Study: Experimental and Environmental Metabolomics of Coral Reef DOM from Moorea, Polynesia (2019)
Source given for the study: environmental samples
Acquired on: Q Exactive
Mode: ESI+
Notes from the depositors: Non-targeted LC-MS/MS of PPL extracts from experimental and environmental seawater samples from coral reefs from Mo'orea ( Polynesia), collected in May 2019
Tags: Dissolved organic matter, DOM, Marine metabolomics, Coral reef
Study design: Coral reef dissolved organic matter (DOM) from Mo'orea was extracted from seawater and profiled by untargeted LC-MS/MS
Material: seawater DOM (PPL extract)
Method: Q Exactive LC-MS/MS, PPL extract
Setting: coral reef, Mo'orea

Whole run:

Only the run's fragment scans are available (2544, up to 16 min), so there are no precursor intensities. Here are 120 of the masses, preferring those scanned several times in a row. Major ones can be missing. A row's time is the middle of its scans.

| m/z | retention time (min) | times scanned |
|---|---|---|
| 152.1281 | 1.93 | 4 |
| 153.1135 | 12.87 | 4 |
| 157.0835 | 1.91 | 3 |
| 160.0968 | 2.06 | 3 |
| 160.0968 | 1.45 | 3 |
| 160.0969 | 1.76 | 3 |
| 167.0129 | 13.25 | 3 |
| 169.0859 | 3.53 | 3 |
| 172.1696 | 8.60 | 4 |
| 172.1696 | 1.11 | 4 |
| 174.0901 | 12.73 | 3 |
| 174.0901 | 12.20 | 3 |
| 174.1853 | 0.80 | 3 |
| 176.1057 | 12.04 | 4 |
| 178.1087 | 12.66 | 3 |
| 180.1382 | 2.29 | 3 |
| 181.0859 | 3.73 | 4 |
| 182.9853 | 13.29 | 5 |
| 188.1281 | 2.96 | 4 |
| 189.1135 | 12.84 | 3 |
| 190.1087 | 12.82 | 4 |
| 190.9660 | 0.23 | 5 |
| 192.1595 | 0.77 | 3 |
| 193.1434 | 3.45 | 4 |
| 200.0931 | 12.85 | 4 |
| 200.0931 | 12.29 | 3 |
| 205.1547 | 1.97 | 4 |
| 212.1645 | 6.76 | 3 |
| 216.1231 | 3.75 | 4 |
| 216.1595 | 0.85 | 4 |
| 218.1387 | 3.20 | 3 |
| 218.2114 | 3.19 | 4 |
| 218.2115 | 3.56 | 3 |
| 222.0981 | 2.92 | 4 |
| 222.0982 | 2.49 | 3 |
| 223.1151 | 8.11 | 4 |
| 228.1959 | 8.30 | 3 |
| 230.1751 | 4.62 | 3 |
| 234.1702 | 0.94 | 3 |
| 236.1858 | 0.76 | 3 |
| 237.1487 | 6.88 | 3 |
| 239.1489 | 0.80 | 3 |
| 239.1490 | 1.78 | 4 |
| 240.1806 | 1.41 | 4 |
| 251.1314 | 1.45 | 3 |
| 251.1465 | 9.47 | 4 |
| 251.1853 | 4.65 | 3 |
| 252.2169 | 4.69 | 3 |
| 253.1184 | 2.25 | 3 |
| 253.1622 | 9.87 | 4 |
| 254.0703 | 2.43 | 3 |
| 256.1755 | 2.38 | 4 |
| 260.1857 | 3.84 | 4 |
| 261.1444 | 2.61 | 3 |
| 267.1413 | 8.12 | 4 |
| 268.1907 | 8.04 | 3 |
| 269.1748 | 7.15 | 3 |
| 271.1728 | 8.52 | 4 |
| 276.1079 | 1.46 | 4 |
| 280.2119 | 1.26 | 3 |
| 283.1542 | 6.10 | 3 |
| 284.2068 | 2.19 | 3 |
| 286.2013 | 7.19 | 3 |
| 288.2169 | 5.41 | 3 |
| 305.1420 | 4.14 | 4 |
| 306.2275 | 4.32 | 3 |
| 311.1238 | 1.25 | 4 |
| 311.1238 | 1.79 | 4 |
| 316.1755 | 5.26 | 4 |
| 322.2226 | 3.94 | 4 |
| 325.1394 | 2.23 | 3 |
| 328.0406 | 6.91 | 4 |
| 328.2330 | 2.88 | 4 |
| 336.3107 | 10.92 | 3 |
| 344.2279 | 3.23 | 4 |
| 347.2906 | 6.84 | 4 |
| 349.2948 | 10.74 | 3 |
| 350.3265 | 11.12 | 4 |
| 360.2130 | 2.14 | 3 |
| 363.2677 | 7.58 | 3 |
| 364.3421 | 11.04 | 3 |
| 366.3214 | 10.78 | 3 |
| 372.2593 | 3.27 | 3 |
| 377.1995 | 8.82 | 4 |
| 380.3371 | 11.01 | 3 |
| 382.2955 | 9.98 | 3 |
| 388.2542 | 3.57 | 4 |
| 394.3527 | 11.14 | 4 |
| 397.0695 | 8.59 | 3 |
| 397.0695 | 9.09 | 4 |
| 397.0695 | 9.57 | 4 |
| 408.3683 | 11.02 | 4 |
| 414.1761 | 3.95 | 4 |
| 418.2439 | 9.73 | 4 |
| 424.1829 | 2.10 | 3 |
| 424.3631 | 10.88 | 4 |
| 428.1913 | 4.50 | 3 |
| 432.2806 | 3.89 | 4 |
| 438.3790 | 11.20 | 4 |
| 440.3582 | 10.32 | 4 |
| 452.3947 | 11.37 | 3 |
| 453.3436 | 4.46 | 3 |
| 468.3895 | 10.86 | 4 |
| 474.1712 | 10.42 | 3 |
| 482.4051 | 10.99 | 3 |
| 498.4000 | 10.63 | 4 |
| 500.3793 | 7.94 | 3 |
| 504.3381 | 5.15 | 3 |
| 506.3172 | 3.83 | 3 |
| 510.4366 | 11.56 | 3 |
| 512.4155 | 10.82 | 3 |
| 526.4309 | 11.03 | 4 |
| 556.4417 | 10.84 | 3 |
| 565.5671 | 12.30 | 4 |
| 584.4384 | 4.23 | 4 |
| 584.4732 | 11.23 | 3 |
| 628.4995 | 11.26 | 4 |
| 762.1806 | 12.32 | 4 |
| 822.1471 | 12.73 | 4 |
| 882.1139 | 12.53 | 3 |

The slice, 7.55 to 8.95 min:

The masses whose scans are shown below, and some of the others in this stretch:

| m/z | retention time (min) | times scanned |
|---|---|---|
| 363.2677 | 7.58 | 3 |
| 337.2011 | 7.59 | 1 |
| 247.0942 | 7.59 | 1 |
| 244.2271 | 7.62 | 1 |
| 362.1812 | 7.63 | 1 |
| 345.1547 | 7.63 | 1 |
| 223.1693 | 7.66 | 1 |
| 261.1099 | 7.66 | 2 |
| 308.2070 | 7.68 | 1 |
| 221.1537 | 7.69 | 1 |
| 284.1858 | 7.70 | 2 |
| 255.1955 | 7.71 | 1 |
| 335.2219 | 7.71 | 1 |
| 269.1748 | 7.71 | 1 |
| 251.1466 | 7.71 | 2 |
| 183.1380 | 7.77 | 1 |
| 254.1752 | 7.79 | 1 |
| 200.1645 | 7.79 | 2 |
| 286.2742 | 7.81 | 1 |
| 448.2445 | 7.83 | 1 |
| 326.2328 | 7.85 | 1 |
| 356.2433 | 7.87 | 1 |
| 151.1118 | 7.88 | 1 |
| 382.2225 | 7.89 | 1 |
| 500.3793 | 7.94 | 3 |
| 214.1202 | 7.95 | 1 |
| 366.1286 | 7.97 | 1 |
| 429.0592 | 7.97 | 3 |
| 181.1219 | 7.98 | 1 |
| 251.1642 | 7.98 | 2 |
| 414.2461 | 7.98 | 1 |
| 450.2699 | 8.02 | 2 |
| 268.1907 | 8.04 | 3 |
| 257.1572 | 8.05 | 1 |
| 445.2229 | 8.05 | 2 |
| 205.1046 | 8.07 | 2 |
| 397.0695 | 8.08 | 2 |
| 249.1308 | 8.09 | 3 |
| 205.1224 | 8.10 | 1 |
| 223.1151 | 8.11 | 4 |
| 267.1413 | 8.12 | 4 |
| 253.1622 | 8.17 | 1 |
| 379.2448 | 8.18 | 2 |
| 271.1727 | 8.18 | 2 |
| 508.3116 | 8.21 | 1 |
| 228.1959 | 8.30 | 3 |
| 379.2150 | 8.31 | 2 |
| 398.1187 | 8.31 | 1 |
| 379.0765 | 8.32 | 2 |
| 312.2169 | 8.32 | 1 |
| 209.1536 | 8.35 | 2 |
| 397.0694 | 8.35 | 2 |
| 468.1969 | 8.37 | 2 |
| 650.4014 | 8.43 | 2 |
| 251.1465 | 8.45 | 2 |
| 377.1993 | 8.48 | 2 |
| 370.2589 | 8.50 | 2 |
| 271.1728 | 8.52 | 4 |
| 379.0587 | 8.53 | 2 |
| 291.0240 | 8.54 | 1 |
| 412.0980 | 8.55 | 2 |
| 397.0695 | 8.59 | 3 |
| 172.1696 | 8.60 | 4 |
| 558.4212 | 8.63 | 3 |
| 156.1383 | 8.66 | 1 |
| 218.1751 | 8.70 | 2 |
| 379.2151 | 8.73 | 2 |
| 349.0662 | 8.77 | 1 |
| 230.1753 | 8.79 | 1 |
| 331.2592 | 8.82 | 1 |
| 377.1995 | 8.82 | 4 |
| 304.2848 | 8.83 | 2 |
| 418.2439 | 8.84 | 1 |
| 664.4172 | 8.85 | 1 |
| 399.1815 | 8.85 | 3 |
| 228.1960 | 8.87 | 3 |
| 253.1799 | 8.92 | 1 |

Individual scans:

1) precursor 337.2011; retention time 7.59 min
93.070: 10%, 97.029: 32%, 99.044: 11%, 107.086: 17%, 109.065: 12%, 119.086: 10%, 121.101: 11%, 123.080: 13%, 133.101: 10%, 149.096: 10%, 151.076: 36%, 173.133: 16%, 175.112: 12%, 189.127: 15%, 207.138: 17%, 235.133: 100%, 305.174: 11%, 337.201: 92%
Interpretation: The ion is C19H29O5+.
Peak assignments: 93.070: C7H9+; 97.029: C5H5O2+; 99.044: C5H7O2+; 107.086: C8H11+; 109.065: C7H9O+; 119.086: C9H11+; 121.101: C9H13+; 123.080: C8H11O+; 133.101: C10H13+; 149.096: C10H13O+ (C9H16O4 lost); 151.076: C9H11O2+ (C10H18O3 lost); 173.133: C13H17+ (C6H12O5 lost); 175.112: C12H15O+ (C7H14O4 lost); 189.127: C13H17O+ (C6H12O4 lost); 207.138: C13H19O2+ (C6H10O3 lost); 235.133: C14H19O3+ (C5H10O2 lost); 305.174: C18H25O4+ (CH4O lost); 337.201: C19H29O5+ precursor

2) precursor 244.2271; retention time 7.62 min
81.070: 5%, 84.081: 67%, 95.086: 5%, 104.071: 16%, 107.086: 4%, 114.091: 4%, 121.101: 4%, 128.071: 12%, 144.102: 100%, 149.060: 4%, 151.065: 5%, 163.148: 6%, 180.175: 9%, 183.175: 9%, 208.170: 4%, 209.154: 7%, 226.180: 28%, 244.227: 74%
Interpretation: The ion is C14H30NO2+.
Peak assignments: 81.070: C6H9+; 84.081: C5H10N+ (C9H20O2 lost); 95.086: C7H11+; 104.071: C4H10NO2+ (C10H20 lost); 144.102: C7H14NO2+ (C7H16 lost); 163.148: C12H19+; 180.175: C12H22N+; 183.175: C12H23O+ (C2H7NO lost); 244.227: C14H30NO2+ precursor

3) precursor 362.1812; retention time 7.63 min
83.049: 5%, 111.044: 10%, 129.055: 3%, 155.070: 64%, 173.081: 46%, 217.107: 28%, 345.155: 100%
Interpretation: C16H28NO8+; most likely C16H24O8 as [M+NH4]+. No structure assigned. Likely class: Carboxylic acids and derivatives.
Peak assignments: 83.049: C5H7O+; 111.044: C6H7O2+; 155.070: C8H11O3+; 173.081: C8H13O4+ (C8H15NO4 lost); 217.107: C10H17O5+ (C6H11NO3 lost); 345.155: C16H25O8+ (NH3 lost)
Structure candidates for C16H24O8 [M+NH4]+, most likely first: 1,4,11,14-tetraoxacycloicosane-5,10,15,20-tetrone, O=C1CCCCC(=O)OCCOC(=O)CCCCC(=O)OCCO1 (0.44); 1,6,11,16-tetraoxacycloicosane-2,5,12,15-tetrone, O=C1CCC(=O)OCCCCOC(=O)CCC(=O)OCCCCO1 (0.03); other (0.53)

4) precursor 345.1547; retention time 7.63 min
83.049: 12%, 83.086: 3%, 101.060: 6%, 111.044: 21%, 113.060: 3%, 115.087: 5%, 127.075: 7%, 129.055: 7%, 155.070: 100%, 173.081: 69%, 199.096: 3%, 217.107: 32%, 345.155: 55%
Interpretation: Elutes with scan 3, and the two masses fit one molecule, C16H24O8, as [M+NH4]+ there and [M+H]+ here. So this ion is probably C16H25O8+.
Peak assignments: 83.049: C5H7O+; 101.060: C5H9O2+; 111.044: C6H7O2+; 127.075: C7H11O2+; 129.055: C6H9O3+; 155.070: C8H11O3+ (C8H14O5 lost); 173.081: C8H13O4+ (C8H12O4 lost); 217.107: C10H17O5+ (C6H8O3 lost); 345.155: C16H25O8+ precursor

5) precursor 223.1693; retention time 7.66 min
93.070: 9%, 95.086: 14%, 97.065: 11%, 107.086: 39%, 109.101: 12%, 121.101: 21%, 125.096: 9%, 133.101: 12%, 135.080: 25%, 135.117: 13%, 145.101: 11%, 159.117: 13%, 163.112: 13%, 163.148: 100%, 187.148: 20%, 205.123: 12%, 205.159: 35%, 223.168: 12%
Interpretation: The ion is C14H23O2+.
Peak assignments: 93.070: C7H9+ (C7H14O2 lost); 95.086: C7H11+ (C7H12O2 lost); 97.065: C6H9O+ (C8H14O lost); 107.086: C8H11+ (C6H12O2 lost); 109.101: C8H13+ (C6H10O2 lost); 121.101: C9H13+ (C5H10O2 lost); 125.096: C8H13O+ (C6H10O lost); 133.101: C10H13+ (C4H10O2 lost); 135.080: C9H11O+ (C5H12O lost); 135.117: C10H15+ (C4H8O2 lost); 145.101: C11H13+; 159.117: C12H15+; 163.112: C11H15O+ (C3H8O lost); 163.148: C12H19+ (C2H4O2 lost); 187.148: C14H19+ (2 H2O lost); 205.159: C14H21O+ (H2O lost); 223.168: C14H23O2+ precursor

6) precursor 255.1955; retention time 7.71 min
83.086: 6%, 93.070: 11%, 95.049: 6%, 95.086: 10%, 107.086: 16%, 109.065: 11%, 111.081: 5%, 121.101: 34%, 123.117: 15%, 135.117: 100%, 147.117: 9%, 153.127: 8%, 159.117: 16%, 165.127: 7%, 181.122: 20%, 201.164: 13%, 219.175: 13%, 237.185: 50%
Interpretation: C15H27O3+; most likely C15H26O3 as [M+H]+. No structure assigned.
Peak assignments: 83.086: C6H11+ (C9H16O3 lost); 93.070: C7H9+ (C8H18O3 lost); 95.049: C6H7O+ (C9H20O2 lost); 95.086: C7H11+ (C8H16O3 lost); 107.086: C8H11+ (C7H16O3 lost); 109.065: C7H9O+ (C8H18O2 lost); 111.081: C7H11O+ (C8H16O2 lost); 121.101: C9H13+ (C6H14O3 lost); 123.117: C9H15+ (C6H12O3 lost); 135.117: C10H15+ (C5H12O3 lost); 153.127: C10H17O+ (C5H10O2 lost); 159.117: C12H15+; 165.127: C11H17O+ (C4H10O2 lost); 181.122: C11H17O2+ (C4H10O lost); 201.164: C15H21+ (3 H2O lost); 219.175: C15H23O+ (2 H2O lost); 237.185: C15H25O2+ (H2O lost)

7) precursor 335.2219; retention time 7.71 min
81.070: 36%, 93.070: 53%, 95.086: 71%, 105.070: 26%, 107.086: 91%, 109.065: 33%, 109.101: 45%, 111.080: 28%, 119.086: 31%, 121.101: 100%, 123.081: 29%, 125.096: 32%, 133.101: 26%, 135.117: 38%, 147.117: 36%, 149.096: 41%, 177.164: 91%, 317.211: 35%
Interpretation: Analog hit: FA 18:2;O3 | [M+H-2H2O]+ | delta +42.0106 | +C2H2O. Ion formula C20H31O4+. The scaffold is a hypothesis.
Peak assignments: 81.070: C6H9+; 93.070: C7H9+; 95.086: C7H11+; 105.070: C8H9+; 107.086: C8H11+; 109.065: C7H9O+; 109.101: C8H13+; 111.080: C7H11O+; 119.086: C9H11+; 121.101: C9H13+; 123.081: C8H11O+; 125.096: C8H13O+; 133.101: C10H13+; 135.117: C10H15+; 147.117: C11H15+ (C9H16O4 lost); 149.096: C10H13O+ (C10H18O3 lost); 317.211: C20H29O3+ (H2O lost)

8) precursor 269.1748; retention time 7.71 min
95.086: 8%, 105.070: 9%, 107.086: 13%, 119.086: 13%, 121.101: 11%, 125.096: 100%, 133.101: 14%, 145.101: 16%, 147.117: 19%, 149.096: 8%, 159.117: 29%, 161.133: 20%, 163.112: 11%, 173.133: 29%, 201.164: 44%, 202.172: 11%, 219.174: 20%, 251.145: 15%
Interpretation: The ion is C15H25O4+.
Peak assignments: 95.086: C7H11+ (C8H14O4 lost); 105.070: C8H9+ (C7H16O4 lost); 107.086: C8H11+ (C7H14O4 lost); 119.086: C9H11+ (C6H14O4 lost); 121.101: C9H13+ (C6H12O4 lost); 125.096: C8H13O+ (C7H12O3 lost); 133.101: C10H13+ (C5H12O4 lost); 145.101: C11H13+; 147.117: C11H15+ (C4H10O4 lost); 149.096: C10H13O+ (C5H12O3 lost); 159.117: C12H15+; 161.133: C12H17+ (C3H8O4 lost); 163.112: C11H15O+ (C4H10O3 lost); 173.133: C13H17+

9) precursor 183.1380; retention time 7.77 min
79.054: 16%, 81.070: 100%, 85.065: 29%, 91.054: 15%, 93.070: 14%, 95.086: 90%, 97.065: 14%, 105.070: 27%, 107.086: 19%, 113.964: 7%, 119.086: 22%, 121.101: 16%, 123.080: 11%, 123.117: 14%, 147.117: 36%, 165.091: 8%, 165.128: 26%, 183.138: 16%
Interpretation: The ion is C11H19O2+.
Peak assignments: 79.054: C6H7+ (C5H12O2 lost); 81.070: C6H9+ (C5H10O2 lost); 85.065: C5H9O+ (C6H10O lost); 91.054: C7H7+; 93.070: C7H9+ (C4H10O2 lost); 95.086: C7H11+ (C4H8O2 lost); 97.065: C6H9O+ (C5H10O lost); 105.070: C8H9+; 107.086: C8H11+ (C3H8O2 lost); 119.086: C9H11+; 121.101: C9H13+ (C2H6O2 lost); 123.080: C8H11O+ (C3H8O lost); 123.117: C9H15+ (C2H4O2 lost); 147.117: C11H15+ (2 H2O lost); 165.128: C11H17O+ (H2O lost); 183.138: C11H19O2+ precursor

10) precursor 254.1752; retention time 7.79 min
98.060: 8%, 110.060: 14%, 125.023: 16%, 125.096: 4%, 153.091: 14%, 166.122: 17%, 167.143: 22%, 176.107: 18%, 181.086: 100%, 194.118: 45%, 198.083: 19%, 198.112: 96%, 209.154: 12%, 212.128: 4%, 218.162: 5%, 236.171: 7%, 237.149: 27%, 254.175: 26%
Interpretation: The ion is C14H24NO3+.
Peak assignments: 98.060: C5H8NO+ (C9H16O2 lost); 110.060: C6H8NO+ (C8H16O2 lost); 125.023: C6H5O3+ (C8H19N lost); 125.096: C8H13O+ (C6H11NO2 lost); 153.091: C9H13O2+ (C5H11NO lost); 166.122: C10H16NO+ (C4H8O2 lost); 167.143: C11H19O+ (C3H5NO2 lost); 176.107: C11H14NO+; 181.086: C10H13O3+ (C4H11N lost); 194.118: C11H16NO2+ (C3H8O lost); 198.112: C10H16NO3+ (C4H8 lost); 209.154: C13H21O2+ (CH3NO lost); 237.149: C14H21O3+ (NH3 lost); 254.175: C14H24NO3+ precursor

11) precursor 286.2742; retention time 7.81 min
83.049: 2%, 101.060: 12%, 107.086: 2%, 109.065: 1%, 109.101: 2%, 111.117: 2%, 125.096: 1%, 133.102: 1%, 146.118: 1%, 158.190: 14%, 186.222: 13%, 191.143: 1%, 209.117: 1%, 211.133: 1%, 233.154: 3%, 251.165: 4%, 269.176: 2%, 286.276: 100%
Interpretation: The ion is C17H36NO2+.
Peak assignments: 83.049: C5H7O+; 101.060: C5H9O2+ (C12H27N lost); 107.086: C8H11+; 109.065: C7H9O+; 109.101: C8H13+; 111.117: C8H15+ (C9H21NO2 lost); 125.096: C8H13O+; 133.102: C10H13+; 146.118: C7H16NO2+ (C10H20 lost); 158.190: C10H24N+ (C7H12O2 lost); 186.222: C12H28N+ (C5H8O2 lost); 286.276: C17H36NO2+ precursor
Structure candidates for C17H36NO2 [M]+, most likely first: CCCCCCCCCC[N+](C)(C)CCCCC(=O)O (in silico) (0.14); other (0.86)

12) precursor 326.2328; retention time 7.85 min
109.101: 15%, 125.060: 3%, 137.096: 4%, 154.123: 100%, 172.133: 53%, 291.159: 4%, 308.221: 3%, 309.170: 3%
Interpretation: The ion is C18H32NO4+.
Peak assignments: 109.101: C8H13+; 154.123: C9H16NO+ (C9H16O3 lost); 172.133: C9H18NO2+ (C9H14O2 lost)

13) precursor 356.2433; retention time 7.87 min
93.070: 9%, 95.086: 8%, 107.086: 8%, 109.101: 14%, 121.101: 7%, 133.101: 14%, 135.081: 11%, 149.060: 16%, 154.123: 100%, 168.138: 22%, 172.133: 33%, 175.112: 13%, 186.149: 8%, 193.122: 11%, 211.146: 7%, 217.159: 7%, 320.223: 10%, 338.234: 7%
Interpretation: C19H34NO5+; most likely C19H33NO5 as [M+H]+. No structure assigned.
Peak assignments: 93.070: C7H9+; 95.086: C7H11+; 107.086: C8H11+; 109.101: C8H13+; 121.101: C9H13+; 133.101: C10H13+; 135.081: C9H11O+; 149.060: C9H9O2+; 154.123: C9H16NO+; 168.138: C10H18NO+ (C9H16O4 lost); 172.133: C9H18NO2+ (C10H16O3 lost); 175.112: C12H15O+; 186.149: C10H20NO2+ (C9H14O3 lost); 193.122: C12H17O2+ (C7H17NO3 lost); 320.223: C19H30NO3+ (2 H2O lost); 338.234: C19H32NO4+ (H2O lost)

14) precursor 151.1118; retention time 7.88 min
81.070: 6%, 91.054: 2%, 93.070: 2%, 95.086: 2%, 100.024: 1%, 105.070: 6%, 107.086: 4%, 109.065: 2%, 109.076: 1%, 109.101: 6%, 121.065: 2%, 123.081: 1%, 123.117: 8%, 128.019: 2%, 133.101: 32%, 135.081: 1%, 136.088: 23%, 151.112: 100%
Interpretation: The ion is C10H15O+.
Peak assignments: 81.070: C6H9+ (C4H6O lost); 91.054: C7H7+ (C3H8O lost); 93.070: C7H9+ (C3H6O lost); 95.086: C7H11+ (C3H4O lost); 105.070: C8H9+ (C2H6O lost); 107.086: C8H11+ (C2H4O lost); 109.065: C7H9O+ (C3H6 lost); 109.101: C8H13+ (C2H2O lost); 121.065: C8H9O+ (C2H6 lost); 123.081: C8H11O+ (C2H4 lost); 123.117: C9H15+ (CO lost); 133.101: C10H13+ (H2O lost); 136.088: C9H12O+•; 151.112: C10H15O+ precursor

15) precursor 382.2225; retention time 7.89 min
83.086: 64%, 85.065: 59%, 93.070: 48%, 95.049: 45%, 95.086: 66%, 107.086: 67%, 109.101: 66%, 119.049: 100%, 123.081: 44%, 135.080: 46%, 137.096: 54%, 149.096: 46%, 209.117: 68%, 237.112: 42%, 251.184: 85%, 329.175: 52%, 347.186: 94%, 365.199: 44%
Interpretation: The ion is C20H32NO6+.
Peak assignments: 83.086: C6H11+; 85.065: C5H9O+; 93.070: C7H9+; 95.049: C6H7O+; 95.086: C7H11+; 107.086: C8H11+; 109.101: C8H13+; 119.049: C8H7O+; 123.081: C8H11O+; 135.080: C9H11O+; 137.096: C9H13O+; 149.096: C10H13O+; 209.117: C12H17O3+ (C8H15NO3 lost); 237.112: C13H17O4+ (C7H15NO2 lost); 329.175: C20H25O4+ (2 H2O + NH3 lost); 347.186: C20H27O5+ (H2O + NH3 lost)

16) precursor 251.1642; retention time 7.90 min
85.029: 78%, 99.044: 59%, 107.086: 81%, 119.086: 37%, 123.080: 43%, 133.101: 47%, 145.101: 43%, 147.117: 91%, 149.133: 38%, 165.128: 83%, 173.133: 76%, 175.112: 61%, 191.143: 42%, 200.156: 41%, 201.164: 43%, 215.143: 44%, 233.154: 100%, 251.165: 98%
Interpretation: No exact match. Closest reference: Dihydroartemisinin, CC1CCC2C(C)C(O)OC3OC4(C)CCC1C32OO4 ([M+H-2H2O]+ 249.1485), shifted by +2.0157 (+H2). Ion formula C15H23O3+. The scaffold is a hypothesis.
Peak assignments: 107.086: C8H11+ (C7H12O3 lost); 119.086: C9H11+ (C6H12O3 lost); 123.080: C8H11O+ (C7H12O2 lost); 133.101: C10H13+ (C5H10O3 lost); 145.101: C11H13+ (C4H10O3 lost); 147.117: C11H15+ (C4H8O3 lost); 149.133: C11H17+ (C4H6O3 lost); 165.128: C11H17O+ (C4H6O2 lost); 173.133: C13H17+ (C2H6O3 lost); 175.112: C12H15O+ (C3H8O2 lost); 191.143: C13H19O+ (C2H4O2 lost); 215.143: C15H19O+ (2 H2O lost); 233.154: C15H21O2+ (H2O lost); 251.165: C15H23O3+ precursor

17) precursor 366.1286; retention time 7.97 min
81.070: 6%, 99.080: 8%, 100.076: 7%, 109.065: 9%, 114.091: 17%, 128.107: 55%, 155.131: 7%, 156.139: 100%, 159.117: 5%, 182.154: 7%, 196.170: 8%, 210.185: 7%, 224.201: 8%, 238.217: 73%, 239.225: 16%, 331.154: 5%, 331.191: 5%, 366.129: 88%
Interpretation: By mass alone: 156.139 C9H18NO+, 128.107 C7H14NO+, 114.091 C6H12NO+, 109.065 C7H9O+, 100.076 C5H10NO+, 99.080 C6H11O+, 81.070 C6H9+.

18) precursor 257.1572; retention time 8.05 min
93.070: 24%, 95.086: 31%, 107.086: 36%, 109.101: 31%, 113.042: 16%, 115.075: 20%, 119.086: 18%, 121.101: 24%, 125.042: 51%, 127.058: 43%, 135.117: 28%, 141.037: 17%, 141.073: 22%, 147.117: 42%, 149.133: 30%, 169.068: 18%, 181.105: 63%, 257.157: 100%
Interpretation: The ion is C14H25O2S+.
Peak assignments: 93.070: C7H9+ (C7H16O2S lost); 95.086: C7H11+ (C7H14O2S lost); 107.086: C8H11+ (C6H14O2S lost); 109.101: C8H13+ (C6H12O2S lost); 113.042: C6H9S+ (C8H16O2 lost); 115.075: C6H11O2+ (C8H14S lost); 119.086: C9H11+; 121.101: C9H13+ (C5H12O2S lost); 125.042: C7H9S+ (C7H16O2 lost); 127.058: C7H11S+ (C7H14O2 lost); 135.117: C10H15+ (C4H10O2S lost); 141.037: C7H9OS+ (C7H16O lost); 141.073: C8H13S+ (C6H12O2 lost); 147.117: C11H15+; 149.133: C11H17+ (C3H8O2S lost); 169.068: C9H13OS+ (C5H12O lost); 181.105: C11H17S+ (C3H8O2 lost); 257.157: C14H25O2S+ precursor

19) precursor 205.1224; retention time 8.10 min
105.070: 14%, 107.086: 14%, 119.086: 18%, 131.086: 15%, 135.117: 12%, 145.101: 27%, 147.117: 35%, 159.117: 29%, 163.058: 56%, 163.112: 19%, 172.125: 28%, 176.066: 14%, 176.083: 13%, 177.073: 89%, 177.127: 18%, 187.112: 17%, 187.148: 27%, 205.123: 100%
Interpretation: The ion is C13H17O2+.
Peak assignments: 105.070: C8H9+ (C5H8O2 lost); 107.086: C8H11+ (C5H6O2 lost); 119.086: C9H11+ (C4H6O2 lost); 131.086: C10H11+ (C3H6O2 lost); 135.117: C10H15+ (C3H2O2 lost); 145.101: C11H13+ (C2H4O2 lost); 147.117: C11H15+ (C2H2O2 lost); 159.117: C12H15+ (CH2O2 lost); 163.112: C11H15O+ (C2H2O lost); 176.083: C11H12O2+•; 177.127: C12H17O+ (CO lost); 187.112: C13H15O+ (H2O lost); 205.123: C13H17O2+ precursor

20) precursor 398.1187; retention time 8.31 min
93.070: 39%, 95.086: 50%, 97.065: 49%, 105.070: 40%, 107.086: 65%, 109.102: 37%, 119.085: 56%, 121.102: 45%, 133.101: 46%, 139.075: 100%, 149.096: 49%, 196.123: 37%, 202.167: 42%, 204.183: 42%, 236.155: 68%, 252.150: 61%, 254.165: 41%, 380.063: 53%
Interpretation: By mass alone: 149.096 C10H13O+, 139.075 C8H11O2+, 133.101 C10H13+, 121.102 C9H13+, 119.085 C9H11+, 109.102 C8H13+, 107.086 C8H11+, 105.070 C8H9+, 97.065 C6H9O+, 95.086 C7H11+, 93.070 C7H9+.

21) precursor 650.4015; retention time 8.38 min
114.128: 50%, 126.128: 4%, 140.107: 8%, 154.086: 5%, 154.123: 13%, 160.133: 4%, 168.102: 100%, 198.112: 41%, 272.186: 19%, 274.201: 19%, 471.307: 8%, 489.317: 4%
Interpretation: Formula candidates: C34H56N3O9+, score 0.71. Under C34H56N3O9+: fragment formulas: 471.307 C24H43N2O7+, 274.201 C14H28NO4+, 272.186 C14H26NO4+, 198.112 C10H16NO3+, 168.102 C9H14NO2+, 154.123 C9H16NO+, 154.086 C8H12NO2+, 140.107 C8H14NO+, 114.128 C7H16N+.

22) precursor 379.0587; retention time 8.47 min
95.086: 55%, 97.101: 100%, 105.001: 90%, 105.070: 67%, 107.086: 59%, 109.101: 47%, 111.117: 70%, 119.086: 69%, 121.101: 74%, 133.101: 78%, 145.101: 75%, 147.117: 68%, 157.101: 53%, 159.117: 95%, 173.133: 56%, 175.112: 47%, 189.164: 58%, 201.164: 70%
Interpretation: By mass alone: 173.133 C13H17+, 159.117 C12H15+, 157.101 C12H13+, 147.117 C11H15+, 145.101 C11H13+, 133.101 C10H13+, 121.101 C9H13+, 119.086 C9H11+, 111.117 C8H15+, 109.101 C8H13+, 107.086 C8H11+, 105.070 C8H9+, 97.101 C7H13+, 95.086 C7H11+.

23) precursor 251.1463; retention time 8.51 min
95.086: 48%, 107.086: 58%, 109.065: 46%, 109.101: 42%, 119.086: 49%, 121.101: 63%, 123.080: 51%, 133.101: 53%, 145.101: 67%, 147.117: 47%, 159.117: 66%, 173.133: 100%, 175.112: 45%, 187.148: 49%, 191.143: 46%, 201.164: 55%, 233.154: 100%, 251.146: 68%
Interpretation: Ion formula probably C15H23OS+. This ion alone may not settle the call.
Peak assignments: 95.086: C7H11+ (C8H12OS lost); 107.086: C8H11+ (C7H12OS lost); 109.065: C7H9O+ (C8H14S lost); 109.101: C8H13+ (C7H10OS lost); 119.086: C9H11+ (C6H12OS lost); 121.101: C9H13+ (C6H10OS lost); 123.080: C8H11O+ (C7H12S lost); 133.101: C10H13+ (C5H10OS lost); 145.101: C11H13+ (C4H10OS lost); 147.117: C11H15+ (C4H8OS lost); 159.117: C12H15+ (C3H8OS lost); 173.133: C13H17+ (C2H6OS lost); 175.112: C12H15O+ (C3H8S lost); 187.148: C14H19+ (CH4OS lost); 191.143: C13H19O+ (C2H4S lost); 201.164: C15H21+ (H2OS lost); 251.146: C15H23OS+ precursor

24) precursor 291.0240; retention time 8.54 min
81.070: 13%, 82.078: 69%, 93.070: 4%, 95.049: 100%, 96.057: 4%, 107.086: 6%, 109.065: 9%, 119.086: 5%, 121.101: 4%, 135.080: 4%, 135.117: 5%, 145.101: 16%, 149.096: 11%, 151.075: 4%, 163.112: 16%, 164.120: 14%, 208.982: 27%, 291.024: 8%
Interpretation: Formula candidates: C15H12ClO2S+, score 0.67. Top candidate: [M+H]+ of C15H11ClO2S. Under C15H12ClO2S+: fragment formulas: 208.982 C10H6ClOS+, 109.065 C7H9O+, 95.049 C6H7O+.

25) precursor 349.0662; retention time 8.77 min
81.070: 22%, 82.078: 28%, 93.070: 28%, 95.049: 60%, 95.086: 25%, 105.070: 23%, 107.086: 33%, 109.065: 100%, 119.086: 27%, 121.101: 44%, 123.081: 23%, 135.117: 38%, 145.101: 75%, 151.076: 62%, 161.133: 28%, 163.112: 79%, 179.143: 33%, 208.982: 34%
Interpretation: Formula candidates: C11H19NaO9P+, score 0.49; C18H18ClO3S+, score 0.10. By mass alone: 151.076 C9H11O2+, 145.101 C11H13+, 135.117 C10H15+, 123.081 C8H11O+, 121.101 C9H13+, 119.086 C9H11+, 109.065 C7H9O+, 107.086 C8H11+, 105.070 C8H9+, 95.086 C7H11+, 95.049 C6H7O+, 93.070 C7H9+, 81.070 C6H9+.

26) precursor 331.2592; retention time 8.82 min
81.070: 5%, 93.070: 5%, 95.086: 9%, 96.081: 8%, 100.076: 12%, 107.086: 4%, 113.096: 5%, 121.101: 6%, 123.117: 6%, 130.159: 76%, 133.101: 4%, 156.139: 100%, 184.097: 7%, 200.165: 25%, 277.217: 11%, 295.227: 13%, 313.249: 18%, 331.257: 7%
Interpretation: C17H35N2O4+; most likely C17H34N2O4 as [M+H]+. No structure assigned.
Peak assignments: 81.070: C6H9+; 93.070: C7H9+; 95.086: C7H11+; 96.081: C6H10N+; 100.076: C5H10NO+; 107.086: C8H11+; 113.096: C7H13O+; 121.101: C9H13+; 123.117: C9H15+; 130.159: C8H20N+; 156.139: C9H18NO+ (C8H17NO3 lost); 200.165: C11H22NO2+ (C6H13NO2 lost); 313.249: C17H33N2O3+ (H2O lost); 331.257: C17H35N2O4+ precursor

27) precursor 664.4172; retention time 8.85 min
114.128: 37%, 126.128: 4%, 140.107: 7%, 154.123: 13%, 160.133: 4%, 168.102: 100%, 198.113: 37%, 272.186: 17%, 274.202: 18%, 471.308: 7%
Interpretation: Formula candidates: C35H58N3O9+, score 0.67; C33H63NO10P+, score 0.32. Top candidate: [M+H]+ of C35H57N3O9. Under C35H58N3O9+: fragment formulas: 471.308 C24H43N2O7+, 274.202 C14H28NO4+, 272.186 C14H26NO4+, 198.113 C10H16NO3+, 168.102 C9H14NO2+, 154.123 C9H16NO+, 140.107 C8H14NO+, 114.128 C7H16N+.

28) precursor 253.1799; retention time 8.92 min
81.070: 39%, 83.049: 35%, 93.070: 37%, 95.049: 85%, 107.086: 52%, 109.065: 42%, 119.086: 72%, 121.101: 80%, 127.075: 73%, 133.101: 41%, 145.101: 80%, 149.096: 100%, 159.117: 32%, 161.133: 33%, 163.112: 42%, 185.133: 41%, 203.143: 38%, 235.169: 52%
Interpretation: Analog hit: Dihydroartemisinin | CC1CCC2C(C)C(O)OC3OC4(C)CCC1C32OO4 | [M+H-H2O]+ | delta -13.9793 | +H2 -O. Ion formula C15H25O3+. The scaffold is a hypothesis.
Peak assignments: 81.070: C6H9+ (C9H16O3 lost); 93.070: C7H9+ (C8H16O3 lost); 95.049: C6H7O+ (C9H18O2 lost); 107.086: C8H11+ (C7H14O3 lost); 109.065: C7H9O+ (C8H16O2 lost); 119.086: C9H11+ (C6H14O3 lost); 121.101: C9H13+ (C6H12O3 lost); 133.101: C10H13+ (C5H12O3 lost); 149.096: C10H13O+ (C5H12O2 lost); 159.117: C12H15+; 161.133: C12H17+ (C3H8O3 lost); 163.112: C11H15O+ (C4H10O2 lost); 185.133: C14H17+; 203.143: C14H19O+; 235.169: C15H23O2+ (H2O lost)

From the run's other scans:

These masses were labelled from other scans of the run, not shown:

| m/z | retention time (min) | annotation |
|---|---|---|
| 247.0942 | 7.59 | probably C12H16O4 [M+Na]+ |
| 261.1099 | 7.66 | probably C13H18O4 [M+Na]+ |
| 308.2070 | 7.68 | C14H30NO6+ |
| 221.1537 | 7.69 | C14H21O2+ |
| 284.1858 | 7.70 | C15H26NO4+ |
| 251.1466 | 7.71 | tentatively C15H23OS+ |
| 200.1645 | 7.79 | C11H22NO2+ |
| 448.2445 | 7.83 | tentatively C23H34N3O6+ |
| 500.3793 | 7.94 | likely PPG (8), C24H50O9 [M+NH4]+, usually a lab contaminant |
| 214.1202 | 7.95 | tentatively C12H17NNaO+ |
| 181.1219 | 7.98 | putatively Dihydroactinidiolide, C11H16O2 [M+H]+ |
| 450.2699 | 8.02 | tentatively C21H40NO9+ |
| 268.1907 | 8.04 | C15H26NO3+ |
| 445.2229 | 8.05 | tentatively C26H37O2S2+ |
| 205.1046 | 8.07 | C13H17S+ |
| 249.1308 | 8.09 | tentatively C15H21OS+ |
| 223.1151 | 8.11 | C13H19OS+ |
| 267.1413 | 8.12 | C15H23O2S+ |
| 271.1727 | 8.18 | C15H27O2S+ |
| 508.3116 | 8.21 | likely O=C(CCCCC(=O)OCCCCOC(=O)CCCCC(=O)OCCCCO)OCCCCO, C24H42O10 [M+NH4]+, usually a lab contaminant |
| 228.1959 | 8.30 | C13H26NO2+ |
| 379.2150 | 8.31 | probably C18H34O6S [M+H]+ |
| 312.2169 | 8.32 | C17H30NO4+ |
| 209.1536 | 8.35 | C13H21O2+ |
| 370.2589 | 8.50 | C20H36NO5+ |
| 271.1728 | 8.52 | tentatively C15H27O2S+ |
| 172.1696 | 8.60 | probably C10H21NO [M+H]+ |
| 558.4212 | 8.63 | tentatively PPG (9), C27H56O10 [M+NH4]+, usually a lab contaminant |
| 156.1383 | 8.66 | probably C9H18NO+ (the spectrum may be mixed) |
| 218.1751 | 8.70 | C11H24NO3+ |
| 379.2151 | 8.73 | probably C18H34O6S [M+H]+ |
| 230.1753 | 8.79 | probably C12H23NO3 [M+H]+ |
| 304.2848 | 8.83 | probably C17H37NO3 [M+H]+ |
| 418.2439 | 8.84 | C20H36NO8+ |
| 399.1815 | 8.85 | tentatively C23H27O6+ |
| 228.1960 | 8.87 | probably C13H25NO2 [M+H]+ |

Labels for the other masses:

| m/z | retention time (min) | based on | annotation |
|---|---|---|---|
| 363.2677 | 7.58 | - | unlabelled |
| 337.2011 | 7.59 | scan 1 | C19H29O5+ |
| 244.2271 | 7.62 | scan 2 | C14H30NO2+ |
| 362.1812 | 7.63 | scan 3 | probably C16H24O8 [M+NH4]+ |
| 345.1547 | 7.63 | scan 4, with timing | probably [M+H]+ of the molecule that gives 362.1812 (C16H24O8) |
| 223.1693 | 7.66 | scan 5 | C14H23O2+ |
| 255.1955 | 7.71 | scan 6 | probably C15H26O3 [M+H]+ |
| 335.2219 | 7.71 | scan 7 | C20H31O4+ |
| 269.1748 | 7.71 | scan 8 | C15H25O4+ |
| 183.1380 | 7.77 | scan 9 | C11H19O2+ |
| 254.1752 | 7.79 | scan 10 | C14H24NO3+ |
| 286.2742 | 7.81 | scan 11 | C17H36NO2+ |
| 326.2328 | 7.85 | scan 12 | C18H32NO4+ |
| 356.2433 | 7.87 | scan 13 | probably C19H33NO5 [M+H]+ |
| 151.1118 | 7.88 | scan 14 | C10H15O+ |
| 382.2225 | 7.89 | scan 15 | C20H32NO6+ |
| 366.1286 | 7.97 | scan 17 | unlabelled |
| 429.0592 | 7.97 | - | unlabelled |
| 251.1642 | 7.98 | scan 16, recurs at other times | C15H23O3+ (perhaps background, or a peak's tail) |
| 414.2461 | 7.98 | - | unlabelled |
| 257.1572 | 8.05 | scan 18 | C14H25O2S+ |
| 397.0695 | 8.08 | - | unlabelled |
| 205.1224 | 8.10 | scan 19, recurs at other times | C13H17O2+ (perhaps background, or a peak's tail) |
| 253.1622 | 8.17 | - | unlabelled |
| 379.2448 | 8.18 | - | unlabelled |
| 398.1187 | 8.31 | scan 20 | unlabelled |
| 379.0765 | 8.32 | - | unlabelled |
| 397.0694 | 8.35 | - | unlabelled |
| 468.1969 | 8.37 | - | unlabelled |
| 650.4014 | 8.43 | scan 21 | unlabelled |
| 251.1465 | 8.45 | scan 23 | tentatively C15H23OS+ |
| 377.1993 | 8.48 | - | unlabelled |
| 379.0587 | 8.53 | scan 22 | unlabelled |
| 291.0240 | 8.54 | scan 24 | unlabelled |
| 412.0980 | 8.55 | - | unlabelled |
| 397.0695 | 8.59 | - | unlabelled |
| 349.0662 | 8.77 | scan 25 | unlabelled |
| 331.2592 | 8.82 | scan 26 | probably C17H34N2O4 [M+H]+ |
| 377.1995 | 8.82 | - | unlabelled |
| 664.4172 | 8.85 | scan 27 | unlabelled |
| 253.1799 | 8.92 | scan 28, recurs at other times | C15H25O3+ (perhaps background, or a peak's tail) |

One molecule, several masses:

- At 7.63 min, 2 masses probably come from one molecule, C16H24O8: 362.1812 [M+NH4]+ and 345.1547 [M+H]+.